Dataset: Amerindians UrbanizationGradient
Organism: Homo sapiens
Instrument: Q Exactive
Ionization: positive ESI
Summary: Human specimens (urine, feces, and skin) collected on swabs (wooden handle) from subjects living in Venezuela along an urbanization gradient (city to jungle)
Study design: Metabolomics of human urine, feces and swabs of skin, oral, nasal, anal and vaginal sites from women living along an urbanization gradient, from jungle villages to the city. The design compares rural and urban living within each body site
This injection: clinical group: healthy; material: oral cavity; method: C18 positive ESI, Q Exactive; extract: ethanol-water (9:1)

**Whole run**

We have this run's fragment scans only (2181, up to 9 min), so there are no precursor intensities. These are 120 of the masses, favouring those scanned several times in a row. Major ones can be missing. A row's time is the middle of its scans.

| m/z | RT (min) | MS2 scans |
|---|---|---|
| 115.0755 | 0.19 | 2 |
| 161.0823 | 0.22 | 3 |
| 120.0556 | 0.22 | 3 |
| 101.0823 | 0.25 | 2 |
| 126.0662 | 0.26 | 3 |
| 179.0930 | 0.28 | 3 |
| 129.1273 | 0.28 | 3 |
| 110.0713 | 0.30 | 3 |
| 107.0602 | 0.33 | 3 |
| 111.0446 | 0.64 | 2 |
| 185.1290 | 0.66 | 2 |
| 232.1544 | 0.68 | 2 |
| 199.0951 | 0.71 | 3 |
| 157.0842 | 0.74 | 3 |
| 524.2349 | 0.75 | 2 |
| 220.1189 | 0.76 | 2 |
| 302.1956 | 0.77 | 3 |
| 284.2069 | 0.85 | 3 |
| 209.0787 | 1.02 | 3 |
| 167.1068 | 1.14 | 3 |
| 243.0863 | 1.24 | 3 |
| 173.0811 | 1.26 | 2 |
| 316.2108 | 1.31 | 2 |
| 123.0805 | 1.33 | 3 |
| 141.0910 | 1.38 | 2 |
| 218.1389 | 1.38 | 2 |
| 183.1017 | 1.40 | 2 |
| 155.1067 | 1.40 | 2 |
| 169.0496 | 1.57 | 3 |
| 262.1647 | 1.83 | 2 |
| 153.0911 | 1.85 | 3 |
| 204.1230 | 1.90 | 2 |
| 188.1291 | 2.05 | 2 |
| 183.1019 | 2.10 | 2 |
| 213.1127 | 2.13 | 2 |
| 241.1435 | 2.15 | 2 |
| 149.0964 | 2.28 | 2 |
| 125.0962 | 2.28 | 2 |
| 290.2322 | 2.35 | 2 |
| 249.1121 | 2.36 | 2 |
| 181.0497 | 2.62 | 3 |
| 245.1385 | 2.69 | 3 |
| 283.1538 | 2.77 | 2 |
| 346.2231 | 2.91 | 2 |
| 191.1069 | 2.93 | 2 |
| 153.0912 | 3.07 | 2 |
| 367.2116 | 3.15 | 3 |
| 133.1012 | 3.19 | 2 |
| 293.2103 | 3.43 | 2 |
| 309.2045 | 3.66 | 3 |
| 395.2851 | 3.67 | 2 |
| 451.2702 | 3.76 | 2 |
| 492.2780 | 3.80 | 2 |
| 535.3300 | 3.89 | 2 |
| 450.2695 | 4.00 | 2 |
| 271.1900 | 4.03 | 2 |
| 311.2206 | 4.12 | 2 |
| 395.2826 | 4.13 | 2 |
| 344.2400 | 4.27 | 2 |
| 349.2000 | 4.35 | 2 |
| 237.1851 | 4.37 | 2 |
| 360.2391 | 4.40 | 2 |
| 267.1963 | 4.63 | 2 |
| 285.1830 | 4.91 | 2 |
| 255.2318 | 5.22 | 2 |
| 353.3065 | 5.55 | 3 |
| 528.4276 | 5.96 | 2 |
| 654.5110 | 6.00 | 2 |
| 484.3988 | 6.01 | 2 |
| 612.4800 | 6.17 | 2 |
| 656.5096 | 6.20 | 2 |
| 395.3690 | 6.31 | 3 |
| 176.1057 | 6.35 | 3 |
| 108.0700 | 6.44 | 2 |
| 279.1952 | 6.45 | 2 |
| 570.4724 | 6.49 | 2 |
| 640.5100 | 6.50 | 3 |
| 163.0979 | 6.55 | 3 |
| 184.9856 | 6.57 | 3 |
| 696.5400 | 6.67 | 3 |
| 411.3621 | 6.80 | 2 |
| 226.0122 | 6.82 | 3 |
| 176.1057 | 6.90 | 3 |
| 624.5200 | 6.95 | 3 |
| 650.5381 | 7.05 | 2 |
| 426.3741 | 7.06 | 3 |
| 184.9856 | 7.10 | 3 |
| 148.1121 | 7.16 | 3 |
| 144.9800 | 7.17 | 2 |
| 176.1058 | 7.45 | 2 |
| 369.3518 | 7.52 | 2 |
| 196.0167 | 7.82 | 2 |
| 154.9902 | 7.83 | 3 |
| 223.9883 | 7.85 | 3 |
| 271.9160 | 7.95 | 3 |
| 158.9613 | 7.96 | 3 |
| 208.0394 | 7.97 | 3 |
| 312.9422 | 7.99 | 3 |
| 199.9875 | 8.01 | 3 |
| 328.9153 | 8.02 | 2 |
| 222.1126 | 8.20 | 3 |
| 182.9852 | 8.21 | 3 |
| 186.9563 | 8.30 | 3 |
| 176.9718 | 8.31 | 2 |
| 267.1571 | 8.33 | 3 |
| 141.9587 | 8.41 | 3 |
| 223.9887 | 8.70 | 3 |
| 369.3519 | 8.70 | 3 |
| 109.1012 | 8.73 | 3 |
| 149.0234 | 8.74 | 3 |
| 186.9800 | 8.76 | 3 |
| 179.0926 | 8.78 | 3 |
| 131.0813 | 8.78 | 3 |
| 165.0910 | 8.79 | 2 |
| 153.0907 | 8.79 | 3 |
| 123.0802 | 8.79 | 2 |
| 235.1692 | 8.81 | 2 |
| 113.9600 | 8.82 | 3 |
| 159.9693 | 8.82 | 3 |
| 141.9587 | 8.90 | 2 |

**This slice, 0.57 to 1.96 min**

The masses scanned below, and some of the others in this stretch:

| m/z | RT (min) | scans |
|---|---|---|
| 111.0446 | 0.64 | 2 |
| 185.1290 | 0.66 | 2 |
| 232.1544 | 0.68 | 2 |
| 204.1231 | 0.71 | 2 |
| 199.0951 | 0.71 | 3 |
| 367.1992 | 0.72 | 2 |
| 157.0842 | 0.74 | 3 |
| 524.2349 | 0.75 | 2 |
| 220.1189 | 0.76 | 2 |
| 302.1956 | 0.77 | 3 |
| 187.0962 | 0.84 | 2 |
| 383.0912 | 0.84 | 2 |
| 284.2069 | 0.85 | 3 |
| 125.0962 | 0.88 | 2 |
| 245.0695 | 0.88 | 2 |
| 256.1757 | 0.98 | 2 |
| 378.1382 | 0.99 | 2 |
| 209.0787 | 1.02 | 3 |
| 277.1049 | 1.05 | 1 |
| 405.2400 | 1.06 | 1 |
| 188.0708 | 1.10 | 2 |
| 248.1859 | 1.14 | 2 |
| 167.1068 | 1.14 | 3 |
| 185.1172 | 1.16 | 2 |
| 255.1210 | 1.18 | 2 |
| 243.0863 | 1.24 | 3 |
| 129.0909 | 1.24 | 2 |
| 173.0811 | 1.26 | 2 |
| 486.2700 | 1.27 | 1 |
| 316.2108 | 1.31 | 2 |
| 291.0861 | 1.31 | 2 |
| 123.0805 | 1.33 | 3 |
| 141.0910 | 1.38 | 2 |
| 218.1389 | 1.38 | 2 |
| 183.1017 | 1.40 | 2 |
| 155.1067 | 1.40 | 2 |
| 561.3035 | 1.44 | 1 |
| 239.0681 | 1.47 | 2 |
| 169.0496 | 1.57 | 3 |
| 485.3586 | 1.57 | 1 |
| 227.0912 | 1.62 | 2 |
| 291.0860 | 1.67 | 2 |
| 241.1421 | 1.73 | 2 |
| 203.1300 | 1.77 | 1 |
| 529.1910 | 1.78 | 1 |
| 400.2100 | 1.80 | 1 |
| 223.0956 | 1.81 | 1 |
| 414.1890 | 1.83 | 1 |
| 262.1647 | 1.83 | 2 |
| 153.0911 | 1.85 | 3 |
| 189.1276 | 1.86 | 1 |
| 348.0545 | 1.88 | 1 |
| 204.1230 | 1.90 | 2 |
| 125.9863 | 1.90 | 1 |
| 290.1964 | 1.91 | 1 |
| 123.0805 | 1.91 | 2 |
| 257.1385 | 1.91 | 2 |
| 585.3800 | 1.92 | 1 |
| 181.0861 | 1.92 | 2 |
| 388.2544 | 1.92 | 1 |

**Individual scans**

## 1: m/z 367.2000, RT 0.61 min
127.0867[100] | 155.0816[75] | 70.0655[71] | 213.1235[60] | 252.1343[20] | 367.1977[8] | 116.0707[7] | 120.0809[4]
Tentatively NCC(=O)N1CCCC1C(=O)N1CCCC1C(=O)N1CCCC1C(=O)O or a related isomer (C17H26N4O5, [M+H]+). Confidence 0.65. Class: Polypeptides.
Peak assignments: 367.1977 C17H27N4O5+ precursor; 252.1343 C12H18N3O3+; 213.1235 C10H17N2O3+; 155.0816 C7H11N2O2+; 127.0867 C6H11N2O+; 116.0707 C5H10NO2+; 70.0655 C4H8N+

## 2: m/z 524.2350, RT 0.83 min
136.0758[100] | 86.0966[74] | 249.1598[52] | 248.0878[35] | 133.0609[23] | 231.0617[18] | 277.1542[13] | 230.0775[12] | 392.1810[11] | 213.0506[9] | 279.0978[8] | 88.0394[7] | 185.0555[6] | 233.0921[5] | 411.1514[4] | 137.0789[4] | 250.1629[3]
Ion C23H34N5O9+, likely [M+H]+ of C23H33N5O9; structure open. Confidence 0.99.
Peak assignments: 411.1514 C17H23N4O8+; 392.1810 C19H26N3O6+; 279.0978 C13H15N2O5+; 277.1542 C15H21N2O3+; 249.1598 C14H21N2O2+; 248.0878 C8H14N3O6+; 233.0921 C12H13N2O3+; 231.0617 C8H11N2O6+; 230.0775 C8H12N3O5+; 213.0506 C8H9N2O5+; 185.0555 C7H9N2O4+; 136.0758 C8H10NO+; 133.0609 C4H9N2O3+; 88.0394 C3H6NO2+; 86.0966 C5H12N+

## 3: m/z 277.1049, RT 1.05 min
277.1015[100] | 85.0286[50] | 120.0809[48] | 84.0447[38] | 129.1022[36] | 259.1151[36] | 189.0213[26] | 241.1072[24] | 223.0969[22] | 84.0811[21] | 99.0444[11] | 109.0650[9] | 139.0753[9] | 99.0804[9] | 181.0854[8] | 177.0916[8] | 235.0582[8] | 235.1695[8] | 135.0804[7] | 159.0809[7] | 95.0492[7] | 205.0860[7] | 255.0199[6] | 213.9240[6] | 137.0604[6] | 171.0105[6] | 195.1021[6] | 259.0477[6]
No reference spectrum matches. No confident formula. Precursor loses C3H6 to 235.0582. Small ions: 120.0809 C8H10N+, 85.0286 C4H5O2+, 84.0811 C5H10N+, 84.0447 C4H6NO+. Possible markers: 120.0809 (phenylalanine immonium), 84.0811 (lysine or pipecolate immonium), 84.0447 (glutamate or glutamine fragment).

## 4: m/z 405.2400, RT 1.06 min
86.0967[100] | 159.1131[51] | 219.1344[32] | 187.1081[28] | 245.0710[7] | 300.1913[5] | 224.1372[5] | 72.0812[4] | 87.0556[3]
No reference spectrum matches. Candidate ion formulas, none certain: C19H37N2O5S+ 0.11; C22H33N2O5+ 0.09. Small ions: 86.0967 C5H12N+. Possible markers: 86.0967 (leucine or isoleucine immonium).

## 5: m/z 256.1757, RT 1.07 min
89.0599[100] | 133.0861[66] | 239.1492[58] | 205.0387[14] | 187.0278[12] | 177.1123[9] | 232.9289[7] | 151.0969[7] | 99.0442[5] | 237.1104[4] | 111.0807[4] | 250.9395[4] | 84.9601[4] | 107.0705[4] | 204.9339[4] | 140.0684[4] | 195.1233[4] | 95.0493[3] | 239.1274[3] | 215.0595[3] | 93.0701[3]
[M+NH4]+ of C10H22O6, probably pentaethylene glycol, OCCOCCOCCOCCOCCO. Confidence 0.87.
Peak assignments: 239.1492 C10H23O6+ (loss of NH3); 177.1123 C8H17O4+ (*CCOCCOCCOCCO); 151.0969 C6H15O4+ (*OCCOCCOCCO); 111.0807 C7H11O+; 99.0442 C5H7O2+; 89.0599 C4H9O2+ (*CCOCCO)
Possible structures for C10H22O6 [M+NH4]+ (probability): pentaethylene glycol, OCCOCCOCCOCCOCCO, p=0.87; not listed, p=0.13

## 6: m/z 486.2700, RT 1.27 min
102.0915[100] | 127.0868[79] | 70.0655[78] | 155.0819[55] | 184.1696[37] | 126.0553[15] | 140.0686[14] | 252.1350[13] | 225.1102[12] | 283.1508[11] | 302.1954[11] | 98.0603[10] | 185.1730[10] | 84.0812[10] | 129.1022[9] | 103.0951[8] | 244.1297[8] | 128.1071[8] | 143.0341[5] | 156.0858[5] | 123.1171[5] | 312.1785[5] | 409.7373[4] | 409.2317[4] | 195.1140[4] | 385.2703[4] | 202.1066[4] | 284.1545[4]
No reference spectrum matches. No confident formula. Small ions: 84.0812 C5H10N+, 70.0655 C4H8N+. Possible markers: 70.0655 (proline immonium).

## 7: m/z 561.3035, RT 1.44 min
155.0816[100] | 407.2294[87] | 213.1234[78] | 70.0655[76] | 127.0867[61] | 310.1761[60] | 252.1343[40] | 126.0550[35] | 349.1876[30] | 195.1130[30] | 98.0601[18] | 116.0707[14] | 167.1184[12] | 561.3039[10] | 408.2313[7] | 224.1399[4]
Ion C27H41N6O7+, likely [M+H]+ of C27H40N6O7; structure open. Confidence 0.99.
Peak assignments: 561.3039 C27H41N6O7+ precursor; 407.2294 C20H31N4O5+; 349.1876 C17H25N4O4+; 310.1761 C15H24N3O4+; 252.1343 C12H18N3O3+; 213.1234 C10H17N2O3+; 195.1130 C10H15N2O2+; 167.1184 C9H15N2O+; 155.0816 C7H11N2O2+; 127.0867 C6H11N2O+; 126.0550 C6H8NO2+; 116.0707 C5H10NO2+; 98.0601 C5H8NO+; 70.0655 C4H8N+
Possible structures for C27H40N6O7 [M+H]+ (probability): NCC(=O)N1CCCC1C(=O)N1CCCC1C(=O)N1CCCC1C(=O)N1CCCC1C(=O)N1CCCC1C(=O)O, p=0.47; O=C(NCC(=O)N1CCCC1C(=O)N1CCCC1C(=O)N1CCCC1C(=O)N1CCCC1C(=O)O)C1CCCN1 (in silico), p=0.03; not listed, p=0.50

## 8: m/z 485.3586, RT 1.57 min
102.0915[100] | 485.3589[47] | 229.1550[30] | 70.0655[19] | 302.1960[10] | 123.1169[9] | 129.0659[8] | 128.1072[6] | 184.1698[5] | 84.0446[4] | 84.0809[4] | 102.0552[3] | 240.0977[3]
Ion C26H49N2O6+, likely [M+H]+ of C26H48N2O6; structure open. Confidence 0.96.
Peak assignments: 485.3589 C26H49N2O6+ precursor; 302.1960 C15H28NO5+; 229.1550 C11H21N2O3+; 184.1698 C11H22NO+; 129.0659 C5H9N2O2+; 128.1072 C7H14NO+; 123.1169 C9H15+; 102.0915 C5H12NO+; 84.0446 C4H6NO+; 70.0655 C4H8N+
Possible structures for C26H48N2O6 [M+H]+ (probability): CC1(C)CC(OC(=O)CCC(=O)OC2CC(C)(C)N(CCO)C(C)(C)C2)CC(C)(C)N1CCO, p=0.45; CC(O)N1C(C)(C)CC(OC(=O)CCC(=O)OC2CC(C)(C)N(C(C)O)C(C)(C)C2)CC1(C)C, p=0.16; CCON1C(C)(C)CC(OC(=O)CCC(=O)OC2CC(C)(C)N(OCC)C(C)(C)C2)CC1(C)C, p=0.13; CC1(C)CC(C(CC(=O)O)(C(=O)O)C2CC(C)(C)N(CCO)C(C)(C)C2)CC(C)(C)N1CCO, p=0.04; not listed, p=0.22

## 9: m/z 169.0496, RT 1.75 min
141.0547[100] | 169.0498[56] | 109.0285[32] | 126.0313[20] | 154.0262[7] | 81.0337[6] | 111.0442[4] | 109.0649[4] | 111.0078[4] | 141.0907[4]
Ion C8H9O4+, likely [M+H]+ of C8H8O4; structure open. Confidence 0.84.
Peak assignments: 169.0498 C8H9O4+ precursor; 141.0547 C7H9O3+ (loss of CO); 126.0313 C6H6O3+•; 111.0442 C6H7O2+ (loss of C2H2O2); 109.0285 C6H5O2+ (loss of C2H4O2); 81.0337 C5H5O+ (loss of C3H4O3)

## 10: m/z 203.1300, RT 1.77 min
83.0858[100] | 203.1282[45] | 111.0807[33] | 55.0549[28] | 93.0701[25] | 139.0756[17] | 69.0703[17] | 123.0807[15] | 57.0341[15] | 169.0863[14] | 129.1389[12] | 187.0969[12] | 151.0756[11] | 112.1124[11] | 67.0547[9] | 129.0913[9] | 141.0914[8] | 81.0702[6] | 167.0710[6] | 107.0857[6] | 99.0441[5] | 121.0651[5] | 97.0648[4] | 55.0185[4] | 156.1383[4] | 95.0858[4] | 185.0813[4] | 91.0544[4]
Ion C10H19O4+, likely [M+H]+ of C10H18O4; structure open. Confidence 0.78.
Peak assignments: 203.1282 C10H19O4+ precursor; 187.0969 C9H15O4+ (loss of CH4); 169.0863 C9H13O3+; 151.0756 C9H11O2+; 141.0914 C8H13O2+ (loss of C2H6O2); 139.0756 C8H11O2+; 129.0913 C7H13O2+ (loss of C3H6O2); 121.0651 C8H9O+; 111.0807 C7H11O+ (loss of C3H8O3); 107.0857 C8H11+; 99.0441 C5H7O2+; 97.0648 C6H9O+; 95.0858 C7H11+; 93.0701 C7H9+; 83.0858 C6H11+; 81.0702 C6H9+; 69.0703 C5H9+; 67.0547 C5H7+; 57.0341 C3H5O+; 55.0549 C4H7+; 55.0185 C3H3O+

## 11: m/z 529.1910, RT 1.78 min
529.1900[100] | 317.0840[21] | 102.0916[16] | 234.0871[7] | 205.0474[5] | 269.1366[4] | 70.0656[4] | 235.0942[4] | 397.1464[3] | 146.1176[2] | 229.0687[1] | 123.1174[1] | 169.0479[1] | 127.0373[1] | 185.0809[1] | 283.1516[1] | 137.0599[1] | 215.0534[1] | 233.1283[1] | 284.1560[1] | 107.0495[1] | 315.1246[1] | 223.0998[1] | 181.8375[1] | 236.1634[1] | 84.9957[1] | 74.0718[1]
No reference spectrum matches. No confident formula. Small ions: 123.1174 C9H15+, 70.0656 C4H8N+. Possible markers: 70.0656 (proline immonium).

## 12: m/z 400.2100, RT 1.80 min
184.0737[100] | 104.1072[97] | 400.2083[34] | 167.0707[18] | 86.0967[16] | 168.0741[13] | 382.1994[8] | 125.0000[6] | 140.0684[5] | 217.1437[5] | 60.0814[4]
Tentatively the lipid LPC 8:0;O (C16H34NO8P, [M+H]+). Confidence 0.61.
Peak assignments: 400.2083 C16H35NO8P+ precursor; 382.1994 C16H33NO7P+ (loss of H2O); 217.1437 C11H21O4+; 184.0737 C5H15NO4P+; 167.0707 C9H11O3+; 125.0000 C2H6O4P+; 104.1072 C5H14NO+; 86.0967 C5H12N+; 60.0814 C3H10N+

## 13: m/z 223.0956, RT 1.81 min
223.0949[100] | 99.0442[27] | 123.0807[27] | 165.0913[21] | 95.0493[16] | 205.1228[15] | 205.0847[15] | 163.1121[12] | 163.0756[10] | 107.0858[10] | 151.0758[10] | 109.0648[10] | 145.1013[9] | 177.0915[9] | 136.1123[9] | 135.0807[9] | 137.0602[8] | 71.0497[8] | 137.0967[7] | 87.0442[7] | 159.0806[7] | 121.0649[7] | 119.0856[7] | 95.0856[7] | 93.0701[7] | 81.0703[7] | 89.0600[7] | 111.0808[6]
Best ion formula, uncertain: C10H16NaO4+. Confidence 0.63.
Peak assignments: 223.0949 C10H16NaO4+ precursor; 205.0847 C10H14NaO3+ (loss of H2O); 165.0913 C10H13O2+; 163.0756 C10H11O2+; 151.0758 C9H11O2+; 137.0967 C9H13O+ (loss of CH3NaO3); 137.0602 C8H9O2+; 135.0807 C9H11O+; 121.0649 C8H9O+; 119.0856 C9H11+; 111.0808 C7H11O+; 109.0648 C7H9O+; 107.0858 C8H11+; 99.0442 C5H7O2+; 95.0856 C7H11+; 95.0493 C6H7O+; 93.0701 C7H9+; 89.0600 C4H9O2+; 87.0442 C4H7O2+; 81.0703 C6H9+; 71.0497 C4H7O+

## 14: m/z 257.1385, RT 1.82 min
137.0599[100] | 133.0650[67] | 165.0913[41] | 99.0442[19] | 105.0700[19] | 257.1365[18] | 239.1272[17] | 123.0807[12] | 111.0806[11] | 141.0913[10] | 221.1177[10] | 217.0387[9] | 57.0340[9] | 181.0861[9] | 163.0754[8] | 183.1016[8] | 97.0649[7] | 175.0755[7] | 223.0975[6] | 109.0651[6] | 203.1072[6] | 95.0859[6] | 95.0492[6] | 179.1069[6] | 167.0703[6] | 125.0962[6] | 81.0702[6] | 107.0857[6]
Tentatively 2-[4-(3-Hydroxypropyl)-2-methoxyphenoxy]-1,3-propanediol, COc1cc(CCCO)ccc1OC(CO)CO (C13H20O5, [M+H]+). Confidence 0.61.
Peak assignments: 257.1365 C13H21O5+ precursor; 239.1272 C13H19O4+ (loss of H2O); 223.0975 C12H15O4+; 221.1177 C13H17O3+ (loss of 2 H2O); 203.1072 C13H15O2+ (loss of 3 H2O); 183.1016 C10H15O3+ (loss of C3H6O2); 181.0861 C10H13O3+ (loss of C3H8O2); 179.1069 C11H15O2+ (loss of C2H6O3); 175.0755 C11H11O2+; 167.0703 C9H11O3+ (loss of C4H10O2); 165.0913 C10H13O2+ (loss of C3H8O3); 163.0754 C10H11O2+; 141.0913 C8H13O2+; 137.0599 C8H9O2+; 133.0650 C9H9O+; 111.0806 C7H11O+; 109.0651 C7H9O+; 107.0857 C8H11+; 105.0700 C8H9+; 99.0442 C5H7O2+; 97.0649 C6H9O+; 95.0859 C7H11+; 95.0492 C6H7O+; 81.0702 C6H9+; 57.0340 C3H5O+
Possible structures for C13H20O5 [M+H]+ (probability): 2-[4-(3-Hydroxypropyl)-2-methoxyphenoxy]-1,3-propanediol, COc1cc(CCCO)ccc1OC(CO)CO, p=0.61; not listed, p=0.39

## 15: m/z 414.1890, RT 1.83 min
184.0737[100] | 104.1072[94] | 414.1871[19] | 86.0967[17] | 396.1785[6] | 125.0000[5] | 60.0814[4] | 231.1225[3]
Tentatively the lipid LPC 8:1;O2 (C16H32NO9P, [M+H]+). Confidence 0.68.
Peak assignments: 414.1871 C16H33NO9P+ precursor; 396.1785 C16H31NO8P+ (loss of H2O); 184.0737 C5H15NO4P+; 125.0000 C2H6O4P+; 104.1072 C5H14NO+; 86.0967 C5H12N+

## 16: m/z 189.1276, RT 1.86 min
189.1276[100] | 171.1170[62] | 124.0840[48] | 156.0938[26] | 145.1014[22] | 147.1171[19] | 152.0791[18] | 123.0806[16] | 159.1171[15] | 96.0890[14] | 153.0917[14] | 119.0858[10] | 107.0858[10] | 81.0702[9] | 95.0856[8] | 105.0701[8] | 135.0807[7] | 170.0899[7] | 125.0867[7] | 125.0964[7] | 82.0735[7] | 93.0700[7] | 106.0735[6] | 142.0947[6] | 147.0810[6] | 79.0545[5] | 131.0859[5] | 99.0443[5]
Composition C13H17O+; not identified further. A better scan would help confirm this. Confidence 0.98.
Peak assignments: 189.1276 C13H17O+ precursor; 171.1170 C13H15+ (loss of H2O); 159.1171 C12H15+ (loss of CH2O); 156.0938 C12H12+•; 147.1171 C11H15+ (loss of C2H2O); 147.0810 C10H11O+ (loss of C3H6); 145.1014 C11H13+ (loss of C2H4O); 135.0807 C9H11O+ (loss of C4H6); 131.0859 C10H11+ (loss of C3H6O); 119.0858 C9H11+ (loss of C4H6O); 107.0858 C8H11+ (loss of C5H6O); 105.0701 C8H9+ (loss of C5H8O); 95.0856 C7H11+ (loss of C6H6O); 93.0700 C7H9+ (loss of C6H8O); 81.0702 C6H9+; 79.0545 C6H7+

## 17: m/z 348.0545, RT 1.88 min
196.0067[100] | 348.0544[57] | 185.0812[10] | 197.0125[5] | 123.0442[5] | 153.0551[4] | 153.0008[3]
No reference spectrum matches. Candidate ion formulas, none certain: C16H14NO6S+ 0.52. If right, neutral C16H13NO6S, [M+H]+. Under C16H14NO6S+: fragments: 196.0067 C8H6NO3S+, 153.0551 C8H9O3+, 123.0442 C7H7O2+.

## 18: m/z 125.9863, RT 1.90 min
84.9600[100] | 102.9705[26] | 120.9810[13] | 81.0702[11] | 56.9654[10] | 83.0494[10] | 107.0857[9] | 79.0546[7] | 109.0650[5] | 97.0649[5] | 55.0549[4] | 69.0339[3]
Likely calcium adduct ion: CaC3H4NO2+. Confidence 0.65.

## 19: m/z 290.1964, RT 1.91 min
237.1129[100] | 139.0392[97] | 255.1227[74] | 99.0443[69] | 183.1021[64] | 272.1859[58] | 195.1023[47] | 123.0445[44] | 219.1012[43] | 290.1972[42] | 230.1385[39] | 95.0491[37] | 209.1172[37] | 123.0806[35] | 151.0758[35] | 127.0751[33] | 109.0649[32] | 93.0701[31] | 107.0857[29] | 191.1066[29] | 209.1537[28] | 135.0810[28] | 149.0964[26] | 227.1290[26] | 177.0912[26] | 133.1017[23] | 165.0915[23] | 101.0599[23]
Best ion formula, uncertain: C14H28NO5+. A better scan would help confirm this. Confidence 0.74.
Peak assignments: 290.1972 C14H28NO5+ precursor; 272.1859 C14H26NO4+ (loss of H2O); 230.1385 C11H20NO4+ (loss of C3H8O); 227.1290 C12H19O4+; 209.1537 C13H21O2+; 209.1172 C12H17O3+; 195.1023 C11H15O3+; 191.1066 C12H15O2+; 177.0912 C11H13O2+; 151.0758 C9H11O2+; 149.0964 C10H13O+; 139.0392 C7H7O3+; 135.0810 C9H11O+; 127.0751 C7H11O2+; 123.0445 C7H7O2+; 109.0649 C7H9O+; 107.0857 C8H11+; 101.0599 C5H9O2+; 99.0443 C5H7O2+; 95.0491 C6H7O+; 93.0701 C7H9+

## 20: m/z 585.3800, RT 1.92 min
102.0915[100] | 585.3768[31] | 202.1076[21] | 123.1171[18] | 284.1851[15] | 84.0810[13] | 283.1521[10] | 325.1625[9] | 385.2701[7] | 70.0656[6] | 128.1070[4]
Best ion formula, uncertain: C30H53N2O9+. Confidence 0.69.
Peak assignments: 585.3768 C30H53N2O9+ precursor; 385.2701 C20H37N2O5+; 325.1625 C12H25N2O8+; 284.1851 C15H26NO4+; 283.1521 C10H23N2O7+; 202.1076 C9H16NO4+; 128.1070 C7H14NO+; 123.1171 C9H15+; 102.0915 C5H12NO+; 84.0810 C5H10N+; 70.0656 C4H8N+
Possible structures for C30H52N2O9 [M+H]+ (probability): CC1(C)CC(OC(=O)CCC(=O)OC2CC(C)(C)N(CCOC(=O)CCC(=O)O)C(C)(C)C2)CC(C)(C)N1CCO (in silico), p=0.10; not listed, p=0.90

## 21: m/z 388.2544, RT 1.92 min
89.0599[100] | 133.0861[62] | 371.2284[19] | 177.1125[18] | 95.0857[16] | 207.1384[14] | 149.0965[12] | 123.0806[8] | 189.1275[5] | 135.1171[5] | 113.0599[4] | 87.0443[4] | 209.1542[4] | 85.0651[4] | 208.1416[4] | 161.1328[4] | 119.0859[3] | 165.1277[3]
[M+NH4]+ of C16H34O9, probably Octaethylene glycol, OCCOCCOCCOCCOCCOCCOCCOCCO. Confidence 0.88.
Peak assignments: 371.2284 C16H35O9+ (loss of NH3); 207.1384 C13H19O2+; 189.1275 C13H17O+; 177.1125 C8H17O4+ (*CCOCCOCCOCCO); 149.0965 C10H13O+; 135.1171 C10H15+; 113.0599 C6H9O2+; 95.0857 C7H11+; 89.0599 C4H9O2+ (*CCOCCO); 87.0443 C4H7O2+
Possible structures for C16H34O9 [M+NH4]+ (probability): Octaethylene glycol, OCCOCCOCCOCCOCCOCCOCCOCCO, p=0.88; not listed, p=0.12

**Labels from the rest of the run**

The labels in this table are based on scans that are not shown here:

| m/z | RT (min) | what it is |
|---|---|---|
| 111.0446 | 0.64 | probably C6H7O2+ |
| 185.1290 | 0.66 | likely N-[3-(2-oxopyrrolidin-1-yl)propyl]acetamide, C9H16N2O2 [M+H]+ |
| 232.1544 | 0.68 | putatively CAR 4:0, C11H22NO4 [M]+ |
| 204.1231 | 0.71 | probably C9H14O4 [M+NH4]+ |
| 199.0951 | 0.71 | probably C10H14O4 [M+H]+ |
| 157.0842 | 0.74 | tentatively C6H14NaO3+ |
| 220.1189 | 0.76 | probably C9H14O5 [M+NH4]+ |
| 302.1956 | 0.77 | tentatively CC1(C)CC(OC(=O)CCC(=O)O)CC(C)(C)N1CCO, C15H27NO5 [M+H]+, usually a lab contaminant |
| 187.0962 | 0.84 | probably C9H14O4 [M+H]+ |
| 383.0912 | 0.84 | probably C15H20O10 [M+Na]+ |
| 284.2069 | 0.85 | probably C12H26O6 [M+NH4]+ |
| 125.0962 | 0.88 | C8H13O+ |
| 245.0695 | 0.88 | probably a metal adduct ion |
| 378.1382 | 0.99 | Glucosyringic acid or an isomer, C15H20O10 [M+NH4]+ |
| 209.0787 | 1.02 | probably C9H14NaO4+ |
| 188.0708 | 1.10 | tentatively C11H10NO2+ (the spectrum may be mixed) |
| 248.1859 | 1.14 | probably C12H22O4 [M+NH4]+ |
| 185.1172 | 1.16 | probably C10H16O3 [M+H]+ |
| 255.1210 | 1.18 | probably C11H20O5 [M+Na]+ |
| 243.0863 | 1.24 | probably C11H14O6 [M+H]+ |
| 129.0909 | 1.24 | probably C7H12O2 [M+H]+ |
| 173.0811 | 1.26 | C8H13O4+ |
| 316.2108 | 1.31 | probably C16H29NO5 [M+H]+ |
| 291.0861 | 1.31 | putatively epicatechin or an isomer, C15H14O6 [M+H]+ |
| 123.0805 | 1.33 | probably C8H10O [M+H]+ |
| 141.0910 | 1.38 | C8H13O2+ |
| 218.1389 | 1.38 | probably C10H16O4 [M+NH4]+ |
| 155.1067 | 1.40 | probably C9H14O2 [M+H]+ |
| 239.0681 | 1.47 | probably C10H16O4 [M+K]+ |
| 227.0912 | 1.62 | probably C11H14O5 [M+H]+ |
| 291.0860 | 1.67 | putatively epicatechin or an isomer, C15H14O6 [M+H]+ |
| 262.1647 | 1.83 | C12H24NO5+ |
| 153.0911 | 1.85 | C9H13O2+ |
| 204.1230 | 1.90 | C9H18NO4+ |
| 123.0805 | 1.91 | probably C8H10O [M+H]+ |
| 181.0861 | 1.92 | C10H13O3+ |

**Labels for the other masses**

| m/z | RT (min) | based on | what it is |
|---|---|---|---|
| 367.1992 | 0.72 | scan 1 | tentatively NCC(=O)N1CCCC1C(=O)N1CCCC1C(=O)N1CCCC1C(=O)O or an isomer, C17H26N4O5 [M+H]+ |
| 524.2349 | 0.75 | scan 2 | probably C23H33N5O9 [M+H]+ |
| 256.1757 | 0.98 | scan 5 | likely pentaethylene glycol, C10H22O6 [M+NH4]+, usually a lab contaminant |
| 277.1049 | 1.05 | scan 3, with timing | probably [M+K]+ of the molecule that gives 256.1757 (likely pentaethylene glycol), usually a lab contaminant |
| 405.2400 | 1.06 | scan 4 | not assigned |
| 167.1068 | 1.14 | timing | probably [M+H-H2O]+ of the molecule that gives 185.1172 (C10H16O3) |
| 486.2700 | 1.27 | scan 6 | not assigned |
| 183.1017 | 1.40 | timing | probably [M+H-H2O]+ of the molecule that gives 218.1389 (C10H16O4) |
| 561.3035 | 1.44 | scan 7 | probably C27H40N6O7 [M+H]+ |
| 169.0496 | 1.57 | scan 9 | probably C8H8O4 [M+H]+ |
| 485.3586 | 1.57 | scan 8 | probably C26H48N2O6 [M+H]+ |
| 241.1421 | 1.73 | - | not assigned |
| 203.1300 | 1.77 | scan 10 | probably C10H18O4 [M+H]+ |
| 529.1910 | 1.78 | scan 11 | not assigned |
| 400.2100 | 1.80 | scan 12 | tentatively LPC 8:0;O, C16H34NO8P [M+H]+ |
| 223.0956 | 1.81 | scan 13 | tentatively C10H16NaO4+ |
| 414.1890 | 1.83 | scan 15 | tentatively LPC 8:1;O2, C16H32NO9P [M+H]+ |
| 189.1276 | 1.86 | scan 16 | probably C13H17O+ |
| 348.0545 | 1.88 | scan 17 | not assigned |
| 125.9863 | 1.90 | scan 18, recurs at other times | probably a calcium adduct ion (perhaps background, or a peak's tail) |
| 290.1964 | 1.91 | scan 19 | tentatively C14H28NO5+ |
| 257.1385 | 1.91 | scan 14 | tentatively 2-[4-(3-Hydroxypropyl)-2-methoxyphenoxy]-1,3-propanediol, C13H20O5 [M+H]+ |
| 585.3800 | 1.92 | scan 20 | tentatively C30H53N2O9+ |
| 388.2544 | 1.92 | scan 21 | likely Octaethylene glycol, C16H34O9 [M+NH4]+, usually a lab contaminant |

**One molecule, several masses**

- At 0.98 min, 2 masses probably come from one molecule, likely pentaethylene glycol (C10H22O6), usually a lab contaminant: 256.1757 [M+NH4]+ and 277.1049 [M+K]+.
- At 1.16 min, 2 masses probably come from one molecule, C10H16O3: 185.1172 [M+H]+ and 167.1068 [M+H-H2O]+.
- At 1.38 min, 2 masses probably come from one molecule, C10H16O4: 218.1389 [M+NH4]+ and 183.1017 [M+H-H2O]+.